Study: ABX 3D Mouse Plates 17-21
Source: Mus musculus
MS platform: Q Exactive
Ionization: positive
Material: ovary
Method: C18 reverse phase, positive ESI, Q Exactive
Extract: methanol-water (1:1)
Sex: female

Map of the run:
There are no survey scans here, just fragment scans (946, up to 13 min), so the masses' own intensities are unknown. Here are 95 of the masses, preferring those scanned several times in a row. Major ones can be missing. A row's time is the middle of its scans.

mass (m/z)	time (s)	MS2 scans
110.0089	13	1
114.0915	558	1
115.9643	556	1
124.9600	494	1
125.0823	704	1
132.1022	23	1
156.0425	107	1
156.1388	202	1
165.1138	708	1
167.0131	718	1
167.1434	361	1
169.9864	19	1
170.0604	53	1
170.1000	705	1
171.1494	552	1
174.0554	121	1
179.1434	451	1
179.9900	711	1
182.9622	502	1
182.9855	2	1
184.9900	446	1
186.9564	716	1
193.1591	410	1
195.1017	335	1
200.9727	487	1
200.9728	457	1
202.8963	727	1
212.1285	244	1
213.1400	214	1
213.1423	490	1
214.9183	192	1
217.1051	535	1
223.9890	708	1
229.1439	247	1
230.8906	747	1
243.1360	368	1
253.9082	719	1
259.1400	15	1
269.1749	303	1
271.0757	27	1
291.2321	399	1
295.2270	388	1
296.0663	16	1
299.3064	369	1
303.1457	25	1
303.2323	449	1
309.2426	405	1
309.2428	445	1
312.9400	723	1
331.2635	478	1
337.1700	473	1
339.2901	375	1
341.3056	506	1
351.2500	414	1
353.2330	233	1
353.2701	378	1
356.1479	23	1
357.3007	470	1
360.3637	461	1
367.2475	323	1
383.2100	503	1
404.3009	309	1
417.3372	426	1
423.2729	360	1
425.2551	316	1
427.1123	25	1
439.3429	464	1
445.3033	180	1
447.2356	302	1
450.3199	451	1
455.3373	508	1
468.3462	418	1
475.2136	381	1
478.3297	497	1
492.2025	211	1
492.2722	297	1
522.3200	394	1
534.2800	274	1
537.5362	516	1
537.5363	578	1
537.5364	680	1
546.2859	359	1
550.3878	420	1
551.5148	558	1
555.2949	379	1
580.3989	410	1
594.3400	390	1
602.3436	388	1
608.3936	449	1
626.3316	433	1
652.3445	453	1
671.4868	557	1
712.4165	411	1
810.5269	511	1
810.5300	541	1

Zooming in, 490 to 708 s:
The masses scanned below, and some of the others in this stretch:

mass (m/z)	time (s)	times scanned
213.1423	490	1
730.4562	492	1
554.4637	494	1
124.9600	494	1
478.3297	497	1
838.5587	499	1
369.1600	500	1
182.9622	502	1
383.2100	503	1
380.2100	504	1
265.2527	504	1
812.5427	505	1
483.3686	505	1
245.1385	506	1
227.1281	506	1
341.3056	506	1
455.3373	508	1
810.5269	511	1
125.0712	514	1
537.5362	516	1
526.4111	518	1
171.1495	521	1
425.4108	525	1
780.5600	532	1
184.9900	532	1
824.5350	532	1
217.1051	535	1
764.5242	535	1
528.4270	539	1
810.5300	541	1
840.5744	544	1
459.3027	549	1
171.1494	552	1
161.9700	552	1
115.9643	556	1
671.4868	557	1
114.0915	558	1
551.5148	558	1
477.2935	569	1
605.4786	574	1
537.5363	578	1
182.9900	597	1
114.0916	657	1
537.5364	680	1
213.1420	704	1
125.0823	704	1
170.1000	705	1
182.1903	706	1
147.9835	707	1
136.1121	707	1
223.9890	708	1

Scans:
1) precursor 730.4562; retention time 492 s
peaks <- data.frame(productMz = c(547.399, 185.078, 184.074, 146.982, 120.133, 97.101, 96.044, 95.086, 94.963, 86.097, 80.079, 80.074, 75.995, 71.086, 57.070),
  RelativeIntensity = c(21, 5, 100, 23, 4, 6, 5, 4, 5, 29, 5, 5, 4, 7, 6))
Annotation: By mass alone: 97.101 C7H13+, 96.044 C5H6NO+, 86.097 C5H12N+, 71.086 C5H11+, 57.070 C4H9+. No formula scored well. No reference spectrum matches.

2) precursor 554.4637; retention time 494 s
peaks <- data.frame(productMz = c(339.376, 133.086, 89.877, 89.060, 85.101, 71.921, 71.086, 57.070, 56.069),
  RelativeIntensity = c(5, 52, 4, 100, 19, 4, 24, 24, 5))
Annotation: [M+NH4]+ of C29H60O8; a weak lead is CCCCCCCCCCCCCCCOCCOCCOCCOCCOCCOCCOCCO or something close to it. (p = 0.62).
Peak formulas, by exact mass:
85.101 C6H13+
71.086 C5H11+
57.070 C4H9+

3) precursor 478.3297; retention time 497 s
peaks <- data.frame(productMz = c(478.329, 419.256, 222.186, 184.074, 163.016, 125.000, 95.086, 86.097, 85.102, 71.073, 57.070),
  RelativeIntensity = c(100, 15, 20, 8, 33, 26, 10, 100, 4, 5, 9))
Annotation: The ion is C24H49NO6P+. (p = 1.00). Likely class: Glycerophospholipids.
Peak formulas, by exact mass:
478.329 C24H49NO6P+ precursor
419.256 C21H40O6P+ loss of C3H9N
222.186 C14H24NO+
184.074 C5H15NO4P+
163.016 C5H8O4P+
125.000 C2H6O4P+
95.086 C7H11+
86.097 C5H12N+
85.102 C6H13+
57.070 C4H9+

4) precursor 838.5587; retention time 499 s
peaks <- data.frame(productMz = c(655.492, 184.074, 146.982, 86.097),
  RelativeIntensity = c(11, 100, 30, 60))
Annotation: The ion is C46H81NO10P+. (p = 0.97). Likely class: Glycerophospholipids.
Peak formulas, by exact mass:
184.074 C5H15NO4P+
86.097 C5H12N+

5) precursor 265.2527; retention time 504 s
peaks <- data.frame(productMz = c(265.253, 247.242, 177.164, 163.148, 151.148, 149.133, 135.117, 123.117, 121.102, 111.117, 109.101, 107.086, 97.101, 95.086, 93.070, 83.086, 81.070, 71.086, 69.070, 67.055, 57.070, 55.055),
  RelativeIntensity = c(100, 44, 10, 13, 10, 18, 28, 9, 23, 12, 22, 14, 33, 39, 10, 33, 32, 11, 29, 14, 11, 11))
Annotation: The ion is C18H33O+. (p = 1.00). Likely class: Fatty Acyls.
Peak formulas, by exact mass:
265.253 C18H33O+ precursor
247.242 C18H31+ loss of H2O
177.164 C13H21+ loss of C5H12O
163.148 C12H19+ loss of C6H14O
151.148 C11H19+ loss of C7H14O
149.133 C11H17+ loss of C7H16O
135.117 C10H15+ loss of C8H18O
123.117 C9H15+ loss of C9H18O
121.102 C9H13+ loss of C9H20O
111.117 C8H15+ loss of C10H18O
109.101 C8H13+ loss of C10H20O
107.086 C8H11+ loss of C10H22O
97.101 C7H13+ loss of C11H20O
95.086 C7H11+ loss of C11H22O
93.070 C7H9+ loss of C11H24O
83.086 C6H11+ loss of C12H22O
81.070 C6H9+ loss of C12H24O
71.086 C5H11+ loss of C13H22O
69.070 C5H9+ loss of C13H24O
67.055 C5H7+ loss of C13H26O
57.070 C4H9+
55.055 C4H7+

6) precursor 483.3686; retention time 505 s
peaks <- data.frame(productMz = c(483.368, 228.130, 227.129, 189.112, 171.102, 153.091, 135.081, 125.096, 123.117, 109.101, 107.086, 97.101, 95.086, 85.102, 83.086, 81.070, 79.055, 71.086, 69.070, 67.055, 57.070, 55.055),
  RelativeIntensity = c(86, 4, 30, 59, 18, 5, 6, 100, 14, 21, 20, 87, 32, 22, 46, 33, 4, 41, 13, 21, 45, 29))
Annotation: Formula only (level 4): C28H50O6, [M+H]+.
Peak formulas, by exact mass:
483.368 C28H51O6+ precursor
227.129 C12H19O4+
189.112 C9H17O4+
171.102 C9H15O3+
153.091 C9H13O2+
135.081 C9H11O+
125.096 C8H13O+
123.117 C9H15+
109.101 C8H13+
107.086 C8H11+
97.101 C7H13+
95.086 C7H11+
85.102 C6H13+
83.086 C6H11+
81.070 C6H9+
79.055 C6H7+
71.086 C5H11+
69.070 C5H9+
67.055 C5H7+
57.070 C4H9+
55.055 C4H7+

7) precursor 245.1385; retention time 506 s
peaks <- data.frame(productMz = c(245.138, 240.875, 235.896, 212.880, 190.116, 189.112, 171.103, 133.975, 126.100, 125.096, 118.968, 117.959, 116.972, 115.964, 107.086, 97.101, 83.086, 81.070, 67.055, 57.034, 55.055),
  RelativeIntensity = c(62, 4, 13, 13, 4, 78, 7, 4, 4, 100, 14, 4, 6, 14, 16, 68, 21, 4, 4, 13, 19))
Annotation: The ion is C12H21O5+. (p = 1.00).
Peak formulas, by exact mass:
245.138 C12H21O5+ precursor
189.112 C9H17O4+ loss of C3H4O
171.103 C9H15O3+ loss of C3H6O2
125.096 C8H13O+ loss of C4H8O4
107.086 C8H11+ loss of C4H10O5
97.101 C7H13+ loss of C5H8O5
83.086 C6H11+ loss of C6H10O5
81.070 C6H9+ loss of C6H12O5
67.055 C5H7+ loss of C7H14O5
57.034 C3H5O+ loss of C9H16O4
55.055 C4H7+ loss of C8H14O5

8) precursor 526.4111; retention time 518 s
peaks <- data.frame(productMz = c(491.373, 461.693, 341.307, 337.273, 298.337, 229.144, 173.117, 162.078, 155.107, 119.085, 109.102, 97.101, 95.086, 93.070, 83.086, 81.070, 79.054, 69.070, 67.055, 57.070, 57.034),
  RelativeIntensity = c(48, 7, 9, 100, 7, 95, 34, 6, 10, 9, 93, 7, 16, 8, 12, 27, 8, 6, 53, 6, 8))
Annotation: The ion is C30H56NO6+. (p = 1.00). Likely class: Glycerolipids.
Peak formulas, by exact mass:
491.373 C30H51O5+ loss of H2O + NH3
341.307 C21H41O3+ loss of C9H15NO3
337.273 C21H37O3+ loss of C9H19NO3
229.144 C12H21O4+
173.117 C9H17O3+
155.107 C9H15O2+
119.085 C9H11+
109.102 C8H13+
97.101 C7H13+
95.086 C7H11+
93.070 C7H9+
83.086 C6H11+
81.070 C6H9+
79.054 C6H7+
69.070 C5H9+
67.055 C5H7+
57.070 C4H9+
57.034 C3H5O+

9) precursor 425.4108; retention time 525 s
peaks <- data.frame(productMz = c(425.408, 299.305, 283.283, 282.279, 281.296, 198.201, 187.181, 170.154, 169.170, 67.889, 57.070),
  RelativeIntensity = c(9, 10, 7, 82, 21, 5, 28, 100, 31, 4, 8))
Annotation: C26H53N2O2+; most likely C26H52N2O2 as [M+H]+. No structure assigned. (p = 0.99).
Structure candidates for C26H52N2O2 [M+H]+, most likely first:
CCCCCCCCCCCCCCCC(=O)NCCNC(=O)CCCCCCC (in silico) 0.20
none of these 0.80
Peak formulas, by exact mass:
425.408 C26H53N2O2+ precursor
299.305 C18H39N2O+ loss of C8H14O
282.279 C18H36NO+ loss of C8H17NO
281.296 C18H37N2+ loss of C8H16O2
187.181 C10H23N2O+
170.154 C10H20NO+
169.170 C10H21N2+
57.070 C4H9+

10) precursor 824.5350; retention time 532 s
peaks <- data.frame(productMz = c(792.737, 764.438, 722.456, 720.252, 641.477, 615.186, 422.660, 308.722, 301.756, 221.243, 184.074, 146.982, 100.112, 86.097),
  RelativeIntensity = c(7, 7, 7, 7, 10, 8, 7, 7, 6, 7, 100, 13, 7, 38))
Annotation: By mass alone: 100.112 C6H14N+, 86.097 C5H12N+. No formula scored well. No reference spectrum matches.

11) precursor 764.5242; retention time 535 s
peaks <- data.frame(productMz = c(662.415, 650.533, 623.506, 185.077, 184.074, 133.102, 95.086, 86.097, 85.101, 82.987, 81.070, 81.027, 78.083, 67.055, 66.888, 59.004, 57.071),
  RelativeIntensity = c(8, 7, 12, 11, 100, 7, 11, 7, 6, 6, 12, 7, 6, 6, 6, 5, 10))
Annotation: The ion is C43H75NO8P+. (p = 0.99). Likely class: Glycerophospholipids.
Peak formulas, by exact mass:
623.506 C41H67O4+ loss of C2H8NO4P
184.074 C5H15NO4P+
133.102 C10H13+
95.086 C7H11+
86.097 C5H12N+
85.101 C6H13+
81.070 C6H9+
67.055 C5H7+
57.071 C4H9+

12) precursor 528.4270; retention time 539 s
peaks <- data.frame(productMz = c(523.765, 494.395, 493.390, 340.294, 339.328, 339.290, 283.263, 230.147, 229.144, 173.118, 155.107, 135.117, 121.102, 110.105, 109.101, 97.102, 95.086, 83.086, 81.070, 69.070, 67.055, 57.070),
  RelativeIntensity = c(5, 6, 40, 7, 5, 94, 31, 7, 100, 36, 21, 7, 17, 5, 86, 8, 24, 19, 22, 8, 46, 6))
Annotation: The ion is C30H58NO6+. (p = 1.00). Likely class: Glycerolipids.
Peak formulas, by exact mass:
493.390 C30H53O5+ loss of H2O + NH3
339.328 C22H43O2+ loss of C8H15NO4
339.290 C21H39O3+ loss of C9H19NO3
283.263 C18H35O2+
229.144 C12H21O4+
173.118 C9H17O3+
155.107 C9H15O2+
135.117 C10H15+
121.102 C9H13+
109.101 C8H13+
97.102 C7H13+
95.086 C7H11+
83.086 C6H11+
81.070 C6H9+
69.070 C5H9+
67.055 C5H7+
57.070 C4H9+

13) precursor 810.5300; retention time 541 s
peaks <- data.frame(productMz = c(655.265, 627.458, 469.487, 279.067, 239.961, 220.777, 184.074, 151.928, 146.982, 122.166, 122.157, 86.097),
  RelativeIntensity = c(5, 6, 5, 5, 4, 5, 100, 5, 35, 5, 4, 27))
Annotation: C44H77NO10P+; most likely C44H76NO10P as [M+H]+. No structure assigned. (p = 0.87). Likely class: Glycerophospholipids.
Structure candidates, most likely first:
CCCCCCCCCCCCCCCC(=O)OCC(COP(=O)([O-])OCC[N+](C)(C)C)OC(=O)CCCC=CCC1C=CC(=O)C1=CC1OC1CCCCC as [M+H]+ 0.04
CCCCCC=CC=CC(=O)CCCCCCCC(=O)OC(COC(=O)CCCCCCCCc1oc(CCC)c(C)c1C)COP(=O)(O)OCC[N+](C)(C)C as [M+H]+ 0.03
CCC=CCC(O)C=CC=CCCCCCCCC(=O)OC(COC(=O)CCCCCCCCc1oc(CCC)c(C)c1C)COP(=O)(O)OCC[N+](C)(C)C as [M+H]+ 0.03
CCC=CCC(O)C=CC=CCCCCCCCC(=O)OCC(COP(=O)(O)OCC[N+](C)(C)C)OC(=O)CCCCCCCCc1oc(CCC)c(C)c1C as [M+H]+ 0.03
none of these 0.87
Peak formulas, by exact mass:
184.074 C5H15NO4P+
86.097 C5H12N+

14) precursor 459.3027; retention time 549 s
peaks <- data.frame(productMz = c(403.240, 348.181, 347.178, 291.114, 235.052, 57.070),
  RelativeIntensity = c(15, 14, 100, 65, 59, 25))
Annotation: C28H44O3P+; most likely C28H43O3P as [M+H]+. No structure assigned. (p = 0.91).
Structure candidates for C28H43O3P [M+H]+, most likely first:
bis(2,4-ditert-butylphenyl) hydrogen phosphite, CC(C)(C)c1ccc(OP(O)Oc2ccc(C(C)(C)C)cc2C(C)(C)C)c(C(C)(C)C)c1 0.49
bis(3,5-ditert-butylphenyl) hydrogen phosphite, CC(C)(C)c1cc(OP(O)Oc2cc(C(C)(C)C)cc(C(C)(C)C)c2)cc(C(C)(C)C)c1 0.03
bis(3,4-ditert-butylphenyl) hydrogen phosphite, CC(C)(C)c1ccc(OP(O)Oc2ccc(C(C)(C)C)c(C(C)(C)C)c2)cc1C(C)(C)C 0.03
none of these 0.45
Peak formulas, by exact mass:
403.240 C24H36O3P+ loss of C4H8
347.178 C20H28O3P+ loss of C8H16
291.114 C16H20O3P+ loss of C12H24
235.052 C12H12O3P+
57.070 C4H9+

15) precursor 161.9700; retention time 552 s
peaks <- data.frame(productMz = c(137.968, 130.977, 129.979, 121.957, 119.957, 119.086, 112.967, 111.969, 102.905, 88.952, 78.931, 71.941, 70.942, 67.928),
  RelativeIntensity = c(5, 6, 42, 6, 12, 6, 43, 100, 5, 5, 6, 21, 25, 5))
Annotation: Reads as inorganic or metal-containing ion. (p = 0.80)

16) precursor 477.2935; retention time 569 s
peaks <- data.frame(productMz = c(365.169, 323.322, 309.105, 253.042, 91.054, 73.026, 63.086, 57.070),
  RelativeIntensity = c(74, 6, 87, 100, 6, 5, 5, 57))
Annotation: Tentative composition C28H43FO3P+. (p = 0.62).
Structure candidates for C28H42FO3P [M+H]+, most likely first:
CC(C)(C)c1ccc(OP(=O)(F)Oc2ccc(C(C)(C)C)cc2C(C)(C)C)c(C(C)(C)C)c1 0.49
none of these 0.51
Peak formulas, by exact mass:
365.169 C20H27FO3P+ loss of C8H16
309.105 C16H19FO3P+ loss of C12H24
91.054 C7H7+
57.070 C4H9+

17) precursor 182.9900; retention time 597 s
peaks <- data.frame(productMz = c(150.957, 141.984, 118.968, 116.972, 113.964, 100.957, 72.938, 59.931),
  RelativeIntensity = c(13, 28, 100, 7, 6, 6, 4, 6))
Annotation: Reads as inorganic or metal-containing ion. (p = 0.80)

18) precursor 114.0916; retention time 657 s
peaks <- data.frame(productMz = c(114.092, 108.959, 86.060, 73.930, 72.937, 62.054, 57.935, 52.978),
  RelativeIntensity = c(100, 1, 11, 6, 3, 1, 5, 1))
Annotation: Tentative composition C6H12NO+.

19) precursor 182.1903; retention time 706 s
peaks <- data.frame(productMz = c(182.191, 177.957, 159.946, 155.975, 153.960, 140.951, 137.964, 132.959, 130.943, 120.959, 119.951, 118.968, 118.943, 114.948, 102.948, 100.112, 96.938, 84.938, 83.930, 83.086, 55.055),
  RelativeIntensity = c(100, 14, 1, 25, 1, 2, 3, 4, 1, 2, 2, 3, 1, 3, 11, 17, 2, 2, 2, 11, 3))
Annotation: The ion is C12H24N+.

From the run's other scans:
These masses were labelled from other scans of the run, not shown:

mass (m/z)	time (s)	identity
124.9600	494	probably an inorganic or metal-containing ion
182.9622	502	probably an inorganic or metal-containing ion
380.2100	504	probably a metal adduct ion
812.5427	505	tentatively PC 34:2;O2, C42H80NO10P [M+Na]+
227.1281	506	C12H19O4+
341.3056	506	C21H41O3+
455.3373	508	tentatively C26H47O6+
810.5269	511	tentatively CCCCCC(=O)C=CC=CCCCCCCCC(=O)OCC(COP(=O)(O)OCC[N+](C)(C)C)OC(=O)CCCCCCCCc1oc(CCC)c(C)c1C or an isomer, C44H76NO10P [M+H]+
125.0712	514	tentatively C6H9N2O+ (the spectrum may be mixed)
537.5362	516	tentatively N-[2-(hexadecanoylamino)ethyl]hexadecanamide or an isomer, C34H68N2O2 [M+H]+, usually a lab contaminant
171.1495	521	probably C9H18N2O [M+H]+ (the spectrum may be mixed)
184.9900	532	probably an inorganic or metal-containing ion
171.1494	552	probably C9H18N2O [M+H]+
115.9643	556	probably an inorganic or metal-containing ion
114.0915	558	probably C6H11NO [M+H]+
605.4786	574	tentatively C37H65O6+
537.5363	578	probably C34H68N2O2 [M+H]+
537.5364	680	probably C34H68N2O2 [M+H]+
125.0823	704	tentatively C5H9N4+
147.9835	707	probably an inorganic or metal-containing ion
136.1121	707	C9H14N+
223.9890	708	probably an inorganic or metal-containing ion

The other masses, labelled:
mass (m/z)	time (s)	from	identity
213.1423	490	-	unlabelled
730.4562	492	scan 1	unlabelled
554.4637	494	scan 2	tentatively CCCCCCCCCCCCCCCOCCOCCOCCOCCOCCOCCOCCO or an isomer, C29H60O8 [M+NH4]+, usually a lab contaminant
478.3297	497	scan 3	C24H49NO6P+
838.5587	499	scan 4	C46H81NO10P+
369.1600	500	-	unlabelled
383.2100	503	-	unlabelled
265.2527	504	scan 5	C18H33O+
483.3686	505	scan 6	probably C28H50O6 [M+H]+
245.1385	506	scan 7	C12H21O5+
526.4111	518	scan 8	C30H56NO6+
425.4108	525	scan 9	probably C26H52N2O2 [M+H]+
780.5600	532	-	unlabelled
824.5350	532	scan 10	unlabelled
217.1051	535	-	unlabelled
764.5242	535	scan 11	C43H75NO8P+
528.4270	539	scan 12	C30H58NO6+
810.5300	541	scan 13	probably C44H76NO10P [M+H]+
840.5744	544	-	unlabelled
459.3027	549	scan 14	probably C28H43O3P [M+H]+
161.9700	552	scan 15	probably an inorganic or metal-containing ion
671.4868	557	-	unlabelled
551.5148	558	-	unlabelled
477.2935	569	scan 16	tentatively C28H43FO3P+
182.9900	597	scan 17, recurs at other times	probably an inorganic or metal-containing ion (perhaps background, or a peak's tail)
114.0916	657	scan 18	tentatively C6H12NO+
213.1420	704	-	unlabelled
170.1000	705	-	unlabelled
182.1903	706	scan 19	probably C12H24N+